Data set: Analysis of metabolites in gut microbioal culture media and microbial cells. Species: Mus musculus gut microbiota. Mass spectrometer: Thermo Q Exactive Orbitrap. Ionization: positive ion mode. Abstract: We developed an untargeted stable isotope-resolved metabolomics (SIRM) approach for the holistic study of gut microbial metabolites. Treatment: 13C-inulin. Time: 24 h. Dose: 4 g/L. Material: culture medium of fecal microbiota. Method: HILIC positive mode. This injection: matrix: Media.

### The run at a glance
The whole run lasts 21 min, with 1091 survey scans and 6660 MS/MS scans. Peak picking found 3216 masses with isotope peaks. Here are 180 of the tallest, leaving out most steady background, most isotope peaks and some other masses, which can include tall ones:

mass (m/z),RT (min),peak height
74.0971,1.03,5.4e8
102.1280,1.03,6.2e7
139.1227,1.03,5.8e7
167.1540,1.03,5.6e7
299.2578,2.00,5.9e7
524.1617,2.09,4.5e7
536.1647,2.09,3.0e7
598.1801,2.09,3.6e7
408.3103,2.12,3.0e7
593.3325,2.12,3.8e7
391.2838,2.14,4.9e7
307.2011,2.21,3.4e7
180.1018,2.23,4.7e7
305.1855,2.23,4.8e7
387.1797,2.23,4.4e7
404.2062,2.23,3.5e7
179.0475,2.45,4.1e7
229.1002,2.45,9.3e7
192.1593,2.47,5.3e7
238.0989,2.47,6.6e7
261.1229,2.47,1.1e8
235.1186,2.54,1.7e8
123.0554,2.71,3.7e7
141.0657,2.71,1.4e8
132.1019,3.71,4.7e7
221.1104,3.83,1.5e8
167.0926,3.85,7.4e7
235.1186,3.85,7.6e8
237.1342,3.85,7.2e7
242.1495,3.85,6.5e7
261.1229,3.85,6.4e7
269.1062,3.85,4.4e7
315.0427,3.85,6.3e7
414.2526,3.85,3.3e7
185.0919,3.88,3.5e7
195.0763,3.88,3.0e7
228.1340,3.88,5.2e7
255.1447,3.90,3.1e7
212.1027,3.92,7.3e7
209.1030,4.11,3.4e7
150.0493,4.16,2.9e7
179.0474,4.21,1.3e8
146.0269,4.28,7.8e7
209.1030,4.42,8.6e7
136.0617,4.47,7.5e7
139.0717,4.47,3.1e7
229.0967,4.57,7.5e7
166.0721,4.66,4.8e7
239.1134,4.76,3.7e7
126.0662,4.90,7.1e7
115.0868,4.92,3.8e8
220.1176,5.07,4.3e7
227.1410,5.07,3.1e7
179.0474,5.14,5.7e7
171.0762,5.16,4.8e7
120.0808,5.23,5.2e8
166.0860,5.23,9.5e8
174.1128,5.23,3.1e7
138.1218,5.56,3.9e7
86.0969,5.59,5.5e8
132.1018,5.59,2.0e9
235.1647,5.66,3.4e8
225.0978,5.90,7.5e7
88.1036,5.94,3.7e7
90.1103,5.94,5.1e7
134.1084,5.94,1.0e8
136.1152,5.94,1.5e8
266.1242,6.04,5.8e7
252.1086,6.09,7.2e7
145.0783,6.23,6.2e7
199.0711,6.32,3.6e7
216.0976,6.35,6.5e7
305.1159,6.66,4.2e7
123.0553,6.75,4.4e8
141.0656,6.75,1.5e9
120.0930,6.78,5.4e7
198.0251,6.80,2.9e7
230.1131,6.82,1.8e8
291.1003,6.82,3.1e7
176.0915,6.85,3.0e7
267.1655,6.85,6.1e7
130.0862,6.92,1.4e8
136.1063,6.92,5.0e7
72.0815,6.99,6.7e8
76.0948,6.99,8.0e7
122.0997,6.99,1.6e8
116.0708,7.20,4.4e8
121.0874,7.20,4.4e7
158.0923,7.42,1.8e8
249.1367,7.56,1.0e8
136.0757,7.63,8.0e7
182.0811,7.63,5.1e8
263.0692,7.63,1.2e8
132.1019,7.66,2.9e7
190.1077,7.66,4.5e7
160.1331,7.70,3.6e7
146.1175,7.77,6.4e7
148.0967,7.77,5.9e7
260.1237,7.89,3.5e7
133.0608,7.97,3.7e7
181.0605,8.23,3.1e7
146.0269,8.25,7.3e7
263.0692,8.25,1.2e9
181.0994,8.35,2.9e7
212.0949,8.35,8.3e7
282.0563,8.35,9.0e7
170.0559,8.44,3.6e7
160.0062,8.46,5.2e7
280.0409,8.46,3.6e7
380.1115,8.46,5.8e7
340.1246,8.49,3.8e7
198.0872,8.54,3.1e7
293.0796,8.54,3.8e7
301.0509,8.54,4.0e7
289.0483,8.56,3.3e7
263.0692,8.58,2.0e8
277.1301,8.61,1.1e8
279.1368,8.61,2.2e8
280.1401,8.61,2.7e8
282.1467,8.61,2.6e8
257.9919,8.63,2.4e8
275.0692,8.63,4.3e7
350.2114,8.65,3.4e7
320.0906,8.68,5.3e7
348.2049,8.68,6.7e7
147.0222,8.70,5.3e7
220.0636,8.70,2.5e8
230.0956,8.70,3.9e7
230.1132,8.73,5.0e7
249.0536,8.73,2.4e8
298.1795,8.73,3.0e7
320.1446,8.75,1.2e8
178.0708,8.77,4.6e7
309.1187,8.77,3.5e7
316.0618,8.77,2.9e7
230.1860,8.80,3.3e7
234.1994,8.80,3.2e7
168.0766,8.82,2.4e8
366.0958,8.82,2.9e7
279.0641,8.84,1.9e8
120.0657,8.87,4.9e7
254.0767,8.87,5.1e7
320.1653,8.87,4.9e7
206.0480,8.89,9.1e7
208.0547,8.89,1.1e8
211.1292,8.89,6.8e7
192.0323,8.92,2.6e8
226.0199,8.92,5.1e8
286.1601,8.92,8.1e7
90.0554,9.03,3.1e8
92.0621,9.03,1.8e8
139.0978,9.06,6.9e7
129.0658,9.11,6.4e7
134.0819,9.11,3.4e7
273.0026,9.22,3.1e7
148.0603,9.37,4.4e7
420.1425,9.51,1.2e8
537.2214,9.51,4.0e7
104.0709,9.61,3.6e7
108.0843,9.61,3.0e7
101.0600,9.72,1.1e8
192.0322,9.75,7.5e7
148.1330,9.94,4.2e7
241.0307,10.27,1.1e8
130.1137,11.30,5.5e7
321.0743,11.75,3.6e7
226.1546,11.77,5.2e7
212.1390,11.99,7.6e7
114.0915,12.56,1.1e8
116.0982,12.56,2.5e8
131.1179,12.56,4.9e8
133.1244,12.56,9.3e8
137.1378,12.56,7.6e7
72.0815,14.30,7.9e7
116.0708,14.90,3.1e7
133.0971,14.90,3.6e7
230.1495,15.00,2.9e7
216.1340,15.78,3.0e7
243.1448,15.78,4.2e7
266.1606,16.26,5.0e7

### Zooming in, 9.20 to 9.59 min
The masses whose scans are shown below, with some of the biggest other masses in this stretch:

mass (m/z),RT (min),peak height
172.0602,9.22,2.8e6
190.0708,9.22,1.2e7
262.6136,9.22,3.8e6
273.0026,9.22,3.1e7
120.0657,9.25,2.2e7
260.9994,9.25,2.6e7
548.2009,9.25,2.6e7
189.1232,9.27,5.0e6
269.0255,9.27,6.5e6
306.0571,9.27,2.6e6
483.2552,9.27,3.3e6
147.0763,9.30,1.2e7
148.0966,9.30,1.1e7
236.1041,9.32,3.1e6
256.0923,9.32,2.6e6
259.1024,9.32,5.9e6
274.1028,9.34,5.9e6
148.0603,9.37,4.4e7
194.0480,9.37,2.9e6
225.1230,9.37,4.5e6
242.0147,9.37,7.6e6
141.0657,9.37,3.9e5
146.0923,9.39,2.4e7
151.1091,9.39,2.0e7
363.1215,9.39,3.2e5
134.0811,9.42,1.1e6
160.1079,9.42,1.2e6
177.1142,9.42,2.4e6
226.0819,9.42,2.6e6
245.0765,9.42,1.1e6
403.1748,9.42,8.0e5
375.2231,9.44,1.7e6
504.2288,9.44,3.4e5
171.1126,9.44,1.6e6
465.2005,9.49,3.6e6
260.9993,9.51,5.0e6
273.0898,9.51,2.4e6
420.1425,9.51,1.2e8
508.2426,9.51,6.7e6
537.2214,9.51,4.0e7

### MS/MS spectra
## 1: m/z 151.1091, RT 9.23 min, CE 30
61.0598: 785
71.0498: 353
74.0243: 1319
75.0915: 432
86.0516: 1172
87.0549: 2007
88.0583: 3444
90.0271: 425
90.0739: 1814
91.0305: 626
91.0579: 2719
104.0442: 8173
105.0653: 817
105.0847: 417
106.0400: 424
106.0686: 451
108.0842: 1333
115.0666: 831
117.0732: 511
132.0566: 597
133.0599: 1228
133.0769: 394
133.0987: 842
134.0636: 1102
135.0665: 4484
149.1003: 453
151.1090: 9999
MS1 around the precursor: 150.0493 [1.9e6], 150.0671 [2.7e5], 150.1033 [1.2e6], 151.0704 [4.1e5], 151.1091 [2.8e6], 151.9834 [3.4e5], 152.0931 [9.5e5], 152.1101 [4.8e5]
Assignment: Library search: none. Formula: undetermined. Losses from the precursor: H2O to 133.0987. By mass alone: 75.0915 C3H11N2+.

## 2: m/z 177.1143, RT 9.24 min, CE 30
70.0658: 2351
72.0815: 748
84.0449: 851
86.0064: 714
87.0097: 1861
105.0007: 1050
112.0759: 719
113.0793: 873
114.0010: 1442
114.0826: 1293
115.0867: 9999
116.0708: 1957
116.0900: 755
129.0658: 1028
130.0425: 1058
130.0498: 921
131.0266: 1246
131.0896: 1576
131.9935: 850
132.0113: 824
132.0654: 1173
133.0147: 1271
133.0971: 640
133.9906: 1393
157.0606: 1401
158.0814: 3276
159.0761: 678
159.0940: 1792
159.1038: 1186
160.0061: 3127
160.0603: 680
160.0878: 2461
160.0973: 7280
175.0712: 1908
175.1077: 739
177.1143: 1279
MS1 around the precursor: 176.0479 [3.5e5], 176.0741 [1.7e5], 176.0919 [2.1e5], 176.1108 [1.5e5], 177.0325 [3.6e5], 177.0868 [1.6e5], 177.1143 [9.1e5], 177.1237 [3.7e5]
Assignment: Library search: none. Formula: undetermined. Losses from the precursor: NH3 to 160.0878, H2O to 159.1038. By mass alone: 112.0759 C6H10NO+, 72.0815 C4H10N+, 70.0658 C4H8N+.

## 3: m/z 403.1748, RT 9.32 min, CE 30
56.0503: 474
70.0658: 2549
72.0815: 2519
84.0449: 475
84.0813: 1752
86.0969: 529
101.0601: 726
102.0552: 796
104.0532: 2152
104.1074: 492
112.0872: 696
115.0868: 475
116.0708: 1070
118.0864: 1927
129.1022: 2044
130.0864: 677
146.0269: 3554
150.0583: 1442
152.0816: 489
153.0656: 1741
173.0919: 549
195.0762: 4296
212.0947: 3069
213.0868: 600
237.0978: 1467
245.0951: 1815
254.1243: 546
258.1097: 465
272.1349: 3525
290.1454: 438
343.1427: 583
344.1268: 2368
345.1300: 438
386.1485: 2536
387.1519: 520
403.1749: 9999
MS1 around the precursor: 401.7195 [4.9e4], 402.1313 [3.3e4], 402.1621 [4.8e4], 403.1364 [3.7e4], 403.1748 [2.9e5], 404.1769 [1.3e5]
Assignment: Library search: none. Formula: undetermined. Losses from the precursor: NH3 to 386.1485. By mass alone: 173.0919 C7H13N2O3+, 152.0816 C7H10N3O+, 130.0864 C6H12NO2+, 129.1022 C6H13N2O+, 118.0864 C5H12NO2+, 116.0708 C5H10NO2+, 115.0868 C5H11N2O+, 112.0872 C5H10N3+, 104.1074 C5H14NO+, 102.0552 C4H8NO2+, 101.0601 C5H9O2+, 86.0969 C5H12N+, 84.0813 C5H10N+, 84.0449 C4H6NO+, 72.0815 C4H10N+, 70.0658 C4H8N+.

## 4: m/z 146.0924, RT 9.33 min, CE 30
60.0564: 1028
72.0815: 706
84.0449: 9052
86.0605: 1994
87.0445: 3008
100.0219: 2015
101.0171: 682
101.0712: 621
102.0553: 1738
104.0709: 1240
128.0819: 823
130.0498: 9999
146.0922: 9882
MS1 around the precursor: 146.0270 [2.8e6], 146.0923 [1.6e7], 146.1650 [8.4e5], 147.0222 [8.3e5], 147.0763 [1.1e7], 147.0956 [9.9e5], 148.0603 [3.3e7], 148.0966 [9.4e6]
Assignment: Likely formula C5H11N3O2 ([M+H]+, ion C5H12N3O2+). Likely class: Carboxylic acids and derivatives.
Peak assignments:
72.0815 C4H10N+ (loss of CH2N2O2)
84.0449 C4H6NO+ (loss of CH6N2O)
86.0605 C4H8NO+ (loss of CH4N2O)
87.0445 C4H7O2+ (loss of CH5N3)
101.0712 C4H9N2O+ (loss of CH3NO)
102.0553 C4H8NO2+ (loss of CH4N2)
104.0709 C4H10NO2+ (loss of CH2N2)
128.0819 C5H10N3O+ (loss of H2O)
146.0922 C5H12N3O2+ precursor
Candidates for C5H11N3O2 [M+H]+, with the chance of each:
4-guanidinobutanoic acid, NC(N)=NCCCC(=O)O: 0.38
none of these: 0.62

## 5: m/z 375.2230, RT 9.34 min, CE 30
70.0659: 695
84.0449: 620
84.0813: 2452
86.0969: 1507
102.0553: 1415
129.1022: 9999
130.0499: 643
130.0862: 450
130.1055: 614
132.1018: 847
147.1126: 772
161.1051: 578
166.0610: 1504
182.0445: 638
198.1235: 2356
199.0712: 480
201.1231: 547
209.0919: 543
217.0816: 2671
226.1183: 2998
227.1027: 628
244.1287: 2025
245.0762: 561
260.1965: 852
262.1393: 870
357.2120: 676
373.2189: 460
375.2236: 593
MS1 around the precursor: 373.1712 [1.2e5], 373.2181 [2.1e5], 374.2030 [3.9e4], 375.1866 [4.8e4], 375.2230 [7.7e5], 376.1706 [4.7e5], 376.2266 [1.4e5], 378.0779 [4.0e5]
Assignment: Likely formula C16H30N4O6 ([M+H]+, ion C16H31N4O6+).
Peak assignments:
70.0659 C4H8N+
84.0449 C4H6NO+
84.0813 C5H10N+
86.0969 C5H12N+
102.0553 C4H8NO2+
129.1022 C6H13N2O+
130.0499 C5H8NO3+
130.0862 C6H12NO2+
132.1018 C6H14NO2+
147.1126 C6H15N2O2+
166.0610 C7H8N3O2+
182.0445 C8H8NO4+
198.1235 C9H16N3O2+
199.0712 C8H11N2O4+
201.1231 C9H17N2O3+
217.0816 C8H13N2O5+
226.1183 C10H16N3O3+
227.1027 C10H15N2O4+
244.1287 C10H18N3O4+
260.1965 C12H26N3O3+
262.1393 C10H20N3O5+

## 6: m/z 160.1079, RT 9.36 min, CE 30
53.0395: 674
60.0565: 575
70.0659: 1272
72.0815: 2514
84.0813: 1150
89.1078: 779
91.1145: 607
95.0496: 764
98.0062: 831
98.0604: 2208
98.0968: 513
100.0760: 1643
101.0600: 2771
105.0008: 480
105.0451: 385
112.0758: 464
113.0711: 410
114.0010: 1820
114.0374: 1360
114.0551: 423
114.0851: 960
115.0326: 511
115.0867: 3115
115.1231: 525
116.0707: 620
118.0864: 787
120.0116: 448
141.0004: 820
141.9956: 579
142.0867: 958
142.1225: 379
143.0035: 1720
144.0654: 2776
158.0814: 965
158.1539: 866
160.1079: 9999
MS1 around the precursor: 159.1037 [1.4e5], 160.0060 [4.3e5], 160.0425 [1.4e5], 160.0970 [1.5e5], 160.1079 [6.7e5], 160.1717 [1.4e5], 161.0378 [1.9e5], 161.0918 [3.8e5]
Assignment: Likely formula C6H13N3O2 ([M+H]+, ion C6H14N3O2+).
Peak assignments:
53.0395 C4H5+
70.0659 C4H8N+ (loss of C2H6N2O2)
72.0815 C4H10N+ (loss of C2H4N2O2)
84.0813 C5H10N+ (loss of CH4N2O2)
89.1078 C4H13N2+ (loss of C2HNO2)
98.0604 C5H8NO+ (loss of CH6N2O)
100.0760 C5H10NO+ (loss of CH4N2O)
101.0600 C5H9O2+ (loss of CH5N3)
113.0711 C5H9N2O+ (loss of CH5NO)
114.0551 C5H8NO2+ (loss of CH6N2)
115.0867 C5H11N2O+ (loss of CH3NO)
116.0707 C5H10NO2+ (loss of CH4N2)
118.0864 C5H12NO2+ (loss of CH2N2)
160.1079 C6H14N3O2+ precursor

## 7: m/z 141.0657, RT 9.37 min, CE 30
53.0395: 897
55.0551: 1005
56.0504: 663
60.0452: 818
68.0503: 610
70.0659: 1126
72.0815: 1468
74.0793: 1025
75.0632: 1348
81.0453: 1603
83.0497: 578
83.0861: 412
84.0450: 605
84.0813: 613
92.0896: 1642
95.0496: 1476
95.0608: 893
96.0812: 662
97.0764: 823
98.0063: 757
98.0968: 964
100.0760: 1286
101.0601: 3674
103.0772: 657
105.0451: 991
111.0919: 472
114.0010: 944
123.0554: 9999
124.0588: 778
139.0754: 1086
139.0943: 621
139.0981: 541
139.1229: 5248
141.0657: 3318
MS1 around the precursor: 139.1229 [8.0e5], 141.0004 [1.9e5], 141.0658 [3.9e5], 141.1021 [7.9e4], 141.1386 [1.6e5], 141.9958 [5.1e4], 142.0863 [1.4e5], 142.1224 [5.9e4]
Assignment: Likely formula C6H8N2O2 ([M+H]+, ion C6H9N2O2+).
Peak assignments:
53.0395 C4H5+ (loss of C2H4N2O2)
55.0551 C4H7+ (loss of C2H2N2O2)
56.0504 C3H6N+ (loss of C3H3NO2)
60.0452 C2H6NO+ (loss of C4H3NO)
68.0503 C4H6N+ (loss of C2H3NO2)
70.0659 C4H8N+ (loss of C2HNO2)
81.0453 C4H5N2+ (loss of C2H4O2)
83.0497 C5H7O+ (loss of CH2N2O)
84.0450 C4H6NO+ (loss of C2H3NO)
95.0608 C5H7N2+ (loss of CH2O2)
97.0764 C5H9N2+ (loss of CO2)
101.0601 C5H9O2+ (loss of CN2)
105.0451 C6H5N2+ (loss of 2 H2O)
123.0554 C6H7N2O+ (loss of H2O)
141.0657 C6H9N2O2+ precursor
Candidates for C6H8N2O2 [M+H]+, with the chance of each:
imidazole propionate, O=C(O)CCc1c[nH]cn1: 0.18
none of these: 0.82

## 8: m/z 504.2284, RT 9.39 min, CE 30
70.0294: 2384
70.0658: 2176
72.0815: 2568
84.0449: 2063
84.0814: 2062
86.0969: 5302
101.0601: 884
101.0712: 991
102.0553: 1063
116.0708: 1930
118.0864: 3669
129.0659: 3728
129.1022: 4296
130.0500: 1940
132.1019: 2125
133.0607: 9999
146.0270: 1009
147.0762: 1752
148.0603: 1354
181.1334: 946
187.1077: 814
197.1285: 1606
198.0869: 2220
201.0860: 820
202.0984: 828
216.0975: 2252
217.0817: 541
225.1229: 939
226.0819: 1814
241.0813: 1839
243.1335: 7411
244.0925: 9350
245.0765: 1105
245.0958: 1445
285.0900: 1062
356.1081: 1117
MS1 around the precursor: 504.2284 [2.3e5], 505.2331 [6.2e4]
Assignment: Likely formula C20H33N5O10 ([M+H]+, ion C20H34N5O10+).
Peak assignments:
70.0294 C3H4NO+
70.0658 C4H8N+
72.0815 C4H10N+
84.0449 C4H6NO+
84.0814 C5H10N+
86.0969 C5H12N+
101.0601 C5H9O2+
101.0712 C4H9N2O+
102.0553 C4H8NO2+
116.0708 C5H10NO2+
118.0864 C5H12NO2+
129.0659 C5H9N2O2+
129.1022 C6H13N2O+
130.0500 C5H8NO3+
132.1019 C6H14NO2+
133.0607 C4H9N2O3+
147.0762 C5H11N2O3+
148.0603 C5H10NO4+
181.1334 C10H17N2O+
187.1077 C8H15N2O3+
197.1285 C10H17N2O2+
198.0869 C8H12N3O3+
202.0984 C11H12N3O+
216.0975 C8H14N3O4+
217.0817 C8H13N2O5+
225.1229 C11H17N2O3+
226.0819 C9H12N3O4+
243.1335 C11H19N2O4+
244.0925 C9H14N3O5+
245.0765 C9H13N2O6+
356.1081 C14H18N3O8+

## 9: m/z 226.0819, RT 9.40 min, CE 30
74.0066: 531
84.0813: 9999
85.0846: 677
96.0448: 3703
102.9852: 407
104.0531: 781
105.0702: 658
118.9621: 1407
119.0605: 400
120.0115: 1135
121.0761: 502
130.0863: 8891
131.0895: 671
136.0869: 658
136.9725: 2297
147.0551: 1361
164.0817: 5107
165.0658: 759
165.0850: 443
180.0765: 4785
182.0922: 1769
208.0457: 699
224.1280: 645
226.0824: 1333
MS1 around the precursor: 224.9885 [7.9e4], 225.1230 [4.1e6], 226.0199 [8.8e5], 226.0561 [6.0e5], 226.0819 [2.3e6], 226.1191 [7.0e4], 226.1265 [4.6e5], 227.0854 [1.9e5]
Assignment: Ion formula probably C9H12N3O4+.
Peak assignments:
84.0813 C5H10N+
96.0448 C5H6NO+
105.0702 C8H9+
119.0605 C7H7N2+
121.0761 C7H9N2+
130.0863 C6H12NO2+ (loss of C3N2O2)
136.0869 C7H10N3+ (loss of C2H2O4)
147.0551 C8H7N2O+ (loss of CH5NO3)
164.0817 C8H10N3O+ (loss of CH2O3)
165.0658 C8H9N2O2+ (loss of CH3NO2)
180.0765 C8H10N3O2+ (loss of CH2O2)
182.0922 C8H12N3O2+ (loss of CO2)
226.0824 C9H12N3O4+ precursor

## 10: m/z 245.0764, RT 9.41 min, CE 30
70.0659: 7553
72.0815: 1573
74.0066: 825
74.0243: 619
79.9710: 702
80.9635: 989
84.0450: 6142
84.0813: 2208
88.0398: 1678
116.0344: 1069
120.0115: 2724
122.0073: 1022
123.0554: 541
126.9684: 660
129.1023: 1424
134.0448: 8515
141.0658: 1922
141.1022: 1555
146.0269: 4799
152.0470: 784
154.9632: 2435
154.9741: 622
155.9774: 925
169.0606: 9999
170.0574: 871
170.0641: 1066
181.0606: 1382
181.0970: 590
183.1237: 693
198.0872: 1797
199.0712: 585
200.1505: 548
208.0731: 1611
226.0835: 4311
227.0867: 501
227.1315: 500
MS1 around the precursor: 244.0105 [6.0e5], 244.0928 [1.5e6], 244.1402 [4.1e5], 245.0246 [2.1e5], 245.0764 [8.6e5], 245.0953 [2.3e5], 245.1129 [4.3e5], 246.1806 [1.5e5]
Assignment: The ion is C9H13N2O6+.
Peak assignments:
70.0659 C4H8N+
72.0815 C4H10N+
74.0243 C2H4NO2+
84.0450 C4H6NO+
84.0813 C5H10N+
88.0398 C3H6NO2+
116.0344 C4H6NO3+
123.0554 C6H7N2O+
129.1023 C6H13N2O+
134.0448 C4H8NO4+
141.0658 C6H9N2O2+
169.0606 C7H9N2O3+ (loss of C2H4O3)
181.0606 C8H9N2O3+ (loss of CH2O2 + H2O)
199.0712 C8H11N2O4+ (loss of CH2O2)
Candidates for C9H12N2O6 [M+H]+, with the chance of each:
PyroGlu-Asp, O=C(O)CC(NC(=O)C1CCC(=O)N1)C(=O)O: 0.14
none of these: 0.86

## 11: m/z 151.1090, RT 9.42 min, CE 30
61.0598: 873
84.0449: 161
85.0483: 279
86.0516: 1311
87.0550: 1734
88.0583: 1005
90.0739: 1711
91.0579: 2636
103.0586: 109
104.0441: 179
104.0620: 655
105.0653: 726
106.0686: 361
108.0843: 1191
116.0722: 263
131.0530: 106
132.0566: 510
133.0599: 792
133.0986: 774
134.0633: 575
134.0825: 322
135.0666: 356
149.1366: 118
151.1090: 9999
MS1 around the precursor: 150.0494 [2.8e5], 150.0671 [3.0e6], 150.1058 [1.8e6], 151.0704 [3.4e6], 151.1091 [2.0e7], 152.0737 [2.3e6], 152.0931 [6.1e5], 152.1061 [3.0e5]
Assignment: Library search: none. Formula: undetermined. Losses from the precursor: NH3 to 134.0825, H2O to 133.0986.

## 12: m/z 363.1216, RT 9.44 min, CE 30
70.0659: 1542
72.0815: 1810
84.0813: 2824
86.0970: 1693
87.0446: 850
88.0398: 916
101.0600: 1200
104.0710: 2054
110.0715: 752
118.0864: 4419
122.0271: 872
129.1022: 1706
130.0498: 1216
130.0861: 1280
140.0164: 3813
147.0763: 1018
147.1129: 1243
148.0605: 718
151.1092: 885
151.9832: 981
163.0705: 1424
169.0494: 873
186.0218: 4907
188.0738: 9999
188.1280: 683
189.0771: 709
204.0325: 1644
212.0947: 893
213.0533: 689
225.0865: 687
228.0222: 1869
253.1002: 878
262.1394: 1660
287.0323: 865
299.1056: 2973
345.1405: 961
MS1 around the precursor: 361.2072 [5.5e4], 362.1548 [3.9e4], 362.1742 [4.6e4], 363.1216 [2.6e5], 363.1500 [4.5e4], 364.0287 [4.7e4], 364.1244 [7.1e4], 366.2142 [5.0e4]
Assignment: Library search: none. Ranked ion formulas (unconfirmed): C14H23N2O7S+ 0.17. Losses from the precursor: CH2O2 + H2O to 299.1056. By mass alone: 147.1129 C6H15N2O2+, 147.0763 C5H11N2O3+, 130.0861 C6H12NO2+, 130.0498 C5H8NO3+, 129.1022 C6H13N2O+, 118.0864 C5H12NO2+, 110.0715 C5H8N3+, 104.0710 C4H10NO2+, 101.0600 C5H9O2+, 88.0398 C3H6NO2+, 87.0446 C4H7O2+, 86.0970 C5H12N+, 84.0813 C5H10N+, 72.0815 C4H10N+, 70.0659 C4H8N+.

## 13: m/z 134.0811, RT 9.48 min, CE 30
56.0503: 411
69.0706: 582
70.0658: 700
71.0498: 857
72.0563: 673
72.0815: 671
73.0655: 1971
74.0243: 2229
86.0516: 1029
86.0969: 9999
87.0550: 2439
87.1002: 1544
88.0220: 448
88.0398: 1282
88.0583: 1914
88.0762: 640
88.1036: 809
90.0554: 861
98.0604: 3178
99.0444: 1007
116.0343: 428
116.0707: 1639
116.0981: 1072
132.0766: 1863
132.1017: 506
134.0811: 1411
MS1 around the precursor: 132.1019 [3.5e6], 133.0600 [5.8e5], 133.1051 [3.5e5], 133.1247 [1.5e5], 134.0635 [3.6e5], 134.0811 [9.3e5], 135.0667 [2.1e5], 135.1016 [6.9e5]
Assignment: Likely formula C5H11NO3 ([M+H]+, ion C5H12NO3+).

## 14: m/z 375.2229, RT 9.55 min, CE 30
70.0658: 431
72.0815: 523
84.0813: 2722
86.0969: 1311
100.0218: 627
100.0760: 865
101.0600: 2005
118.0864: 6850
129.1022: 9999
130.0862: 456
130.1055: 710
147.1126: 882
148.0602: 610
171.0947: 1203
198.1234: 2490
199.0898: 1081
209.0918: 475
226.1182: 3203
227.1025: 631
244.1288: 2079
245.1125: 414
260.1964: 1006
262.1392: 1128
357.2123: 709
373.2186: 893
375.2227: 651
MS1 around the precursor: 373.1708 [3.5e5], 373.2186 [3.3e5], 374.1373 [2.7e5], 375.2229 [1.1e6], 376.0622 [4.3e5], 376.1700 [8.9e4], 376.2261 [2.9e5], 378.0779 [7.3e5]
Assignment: Likely formula C16H30N4O6 ([M+H]+, ion C16H31N4O6+).
Peak assignments:
70.0658 C4H8N+
72.0815 C4H10N+
84.0813 C5H10N+
86.0969 C5H12N+
100.0760 C5H10NO+
101.0600 C5H9O2+
118.0864 C5H12NO2+
129.1022 C6H13N2O+
130.0862 C6H12NO2+
147.1126 C6H15N2O2+
148.0602 C5H10NO4+
198.1234 C9H16N3O2+
226.1182 C10H16N3O3+
227.1025 C10H15N2O4+
244.1288 C10H18N3O4+
260.1964 C12H26N3O3+
262.1392 C10H20N3O5+
357.2123 C16H29N4O5+ (loss of H2O)

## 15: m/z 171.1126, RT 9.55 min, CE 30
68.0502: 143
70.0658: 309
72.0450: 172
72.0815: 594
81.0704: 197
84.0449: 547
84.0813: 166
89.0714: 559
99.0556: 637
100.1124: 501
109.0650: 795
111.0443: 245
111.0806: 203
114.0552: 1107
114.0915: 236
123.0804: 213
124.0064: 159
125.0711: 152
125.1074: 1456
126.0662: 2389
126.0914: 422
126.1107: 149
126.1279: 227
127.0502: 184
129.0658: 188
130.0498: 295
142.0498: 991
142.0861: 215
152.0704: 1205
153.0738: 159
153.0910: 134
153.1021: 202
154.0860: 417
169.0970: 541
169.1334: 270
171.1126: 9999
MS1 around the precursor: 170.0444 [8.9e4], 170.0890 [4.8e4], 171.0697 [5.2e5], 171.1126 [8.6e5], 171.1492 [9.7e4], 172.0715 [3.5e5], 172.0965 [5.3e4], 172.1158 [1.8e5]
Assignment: Likely formula C8H14N2O2 ([M+H]+, ion C8H15N2O2+).
Peak assignments:
68.0502 C4H6N+
70.0658 C4H8N+
72.0450 C3H6NO+ (loss of C5H9NO)
72.0815 C4H10N+ (loss of C4H5NO2)
81.0704 C6H9+ (loss of C2H6N2O2)
84.0449 C4H6NO+ (loss of C4H9NO)
84.0813 C5H10N+ (loss of C3H5NO2)
89.0714 C3H9N2O+ (loss of C5H6O)
99.0556 C4H7N2O+ (loss of C4H8O)
100.1124 C6H14N+ (loss of C2HNO2)
109.0650 C7H9O+ (loss of CH6N2O)
111.0443 C6H7O2+ (loss of C2H8N2)
111.0806 C7H11O+ (loss of CH4N2O)
114.0552 C5H8NO2+ (loss of C3H7N)
114.0915 C6H12NO+ (loss of C2H3NO)
125.0711 C6H9N2O+ (loss of C2H6O)
125.1074 C7H13N2+ (loss of CH2O2)
126.0914 C7H12NO+ (loss of CH3NO)
127.0502 C5H7N2O2+ (loss of C3H8)
129.0658 C5H9N2O2+ (loss of C3H6)
142.0861 C7H12NO2+ (loss of CH3N)
153.1021 C8H13N2O+ (loss of H2O)
154.0860 C8H12NO2+ (loss of NH3)
171.1126 C8H15N2O2+ precursor
Candidates for C8H14N2O2 [M+H]+, with the chance of each:
2-methyl-5-propan-2-yl-2,5-dihydropyrazine-3,6-diol, CC1N=C(O)C(C(C)C)N=C1O: 0.10
none of these: 0.90

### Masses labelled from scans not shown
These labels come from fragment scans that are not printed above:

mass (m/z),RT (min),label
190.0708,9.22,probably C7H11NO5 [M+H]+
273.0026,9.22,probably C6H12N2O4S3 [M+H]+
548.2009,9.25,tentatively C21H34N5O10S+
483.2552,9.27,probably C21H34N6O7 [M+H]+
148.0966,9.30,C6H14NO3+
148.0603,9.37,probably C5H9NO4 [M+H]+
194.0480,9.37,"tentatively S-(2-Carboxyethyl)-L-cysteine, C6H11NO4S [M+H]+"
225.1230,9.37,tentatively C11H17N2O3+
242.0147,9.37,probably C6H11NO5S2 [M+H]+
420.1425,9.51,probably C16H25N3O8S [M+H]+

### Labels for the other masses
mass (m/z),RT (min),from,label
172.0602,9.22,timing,probably [M+H-H2O]+ of the molecule that gives 190.0708 (C7H11NO5)
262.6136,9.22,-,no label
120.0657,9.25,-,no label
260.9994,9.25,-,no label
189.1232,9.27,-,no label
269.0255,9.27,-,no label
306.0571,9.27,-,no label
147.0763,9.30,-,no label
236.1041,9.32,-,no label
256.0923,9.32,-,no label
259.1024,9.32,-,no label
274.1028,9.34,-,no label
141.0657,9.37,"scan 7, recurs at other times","probably C6H8N2O2 [M+H]+ (perhaps background, or a peak's tail)"
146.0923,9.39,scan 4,probably C5H11N3O2 [M+H]+
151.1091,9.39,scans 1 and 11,no label
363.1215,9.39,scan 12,no label
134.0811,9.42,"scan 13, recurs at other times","probably C5H11NO3 [M+H]+ (perhaps background, or a peak's tail)"
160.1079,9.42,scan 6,probably C6H13N3O2 [M+H]+
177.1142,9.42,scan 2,no label
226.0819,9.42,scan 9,tentatively C9H12N3O4+
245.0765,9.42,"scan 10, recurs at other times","C9H13N2O6+ (perhaps background, or a peak's tail)"
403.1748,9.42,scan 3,no label
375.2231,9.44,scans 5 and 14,probably C16H30N4O6 [M+H]+
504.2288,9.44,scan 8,probably C20H33N5O10 [M+H]+
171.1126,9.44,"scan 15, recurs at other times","probably C8H14N2O2 [M+H]+ (perhaps background, or a peak's tail)"
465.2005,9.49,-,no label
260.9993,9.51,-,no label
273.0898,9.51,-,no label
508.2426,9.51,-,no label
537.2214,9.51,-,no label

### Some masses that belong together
- At 9.22 min, 2 masses probably come from one molecule, C7H11NO5: 190.0708 [M+H]+ and 172.0602 [M+H-H2O]+.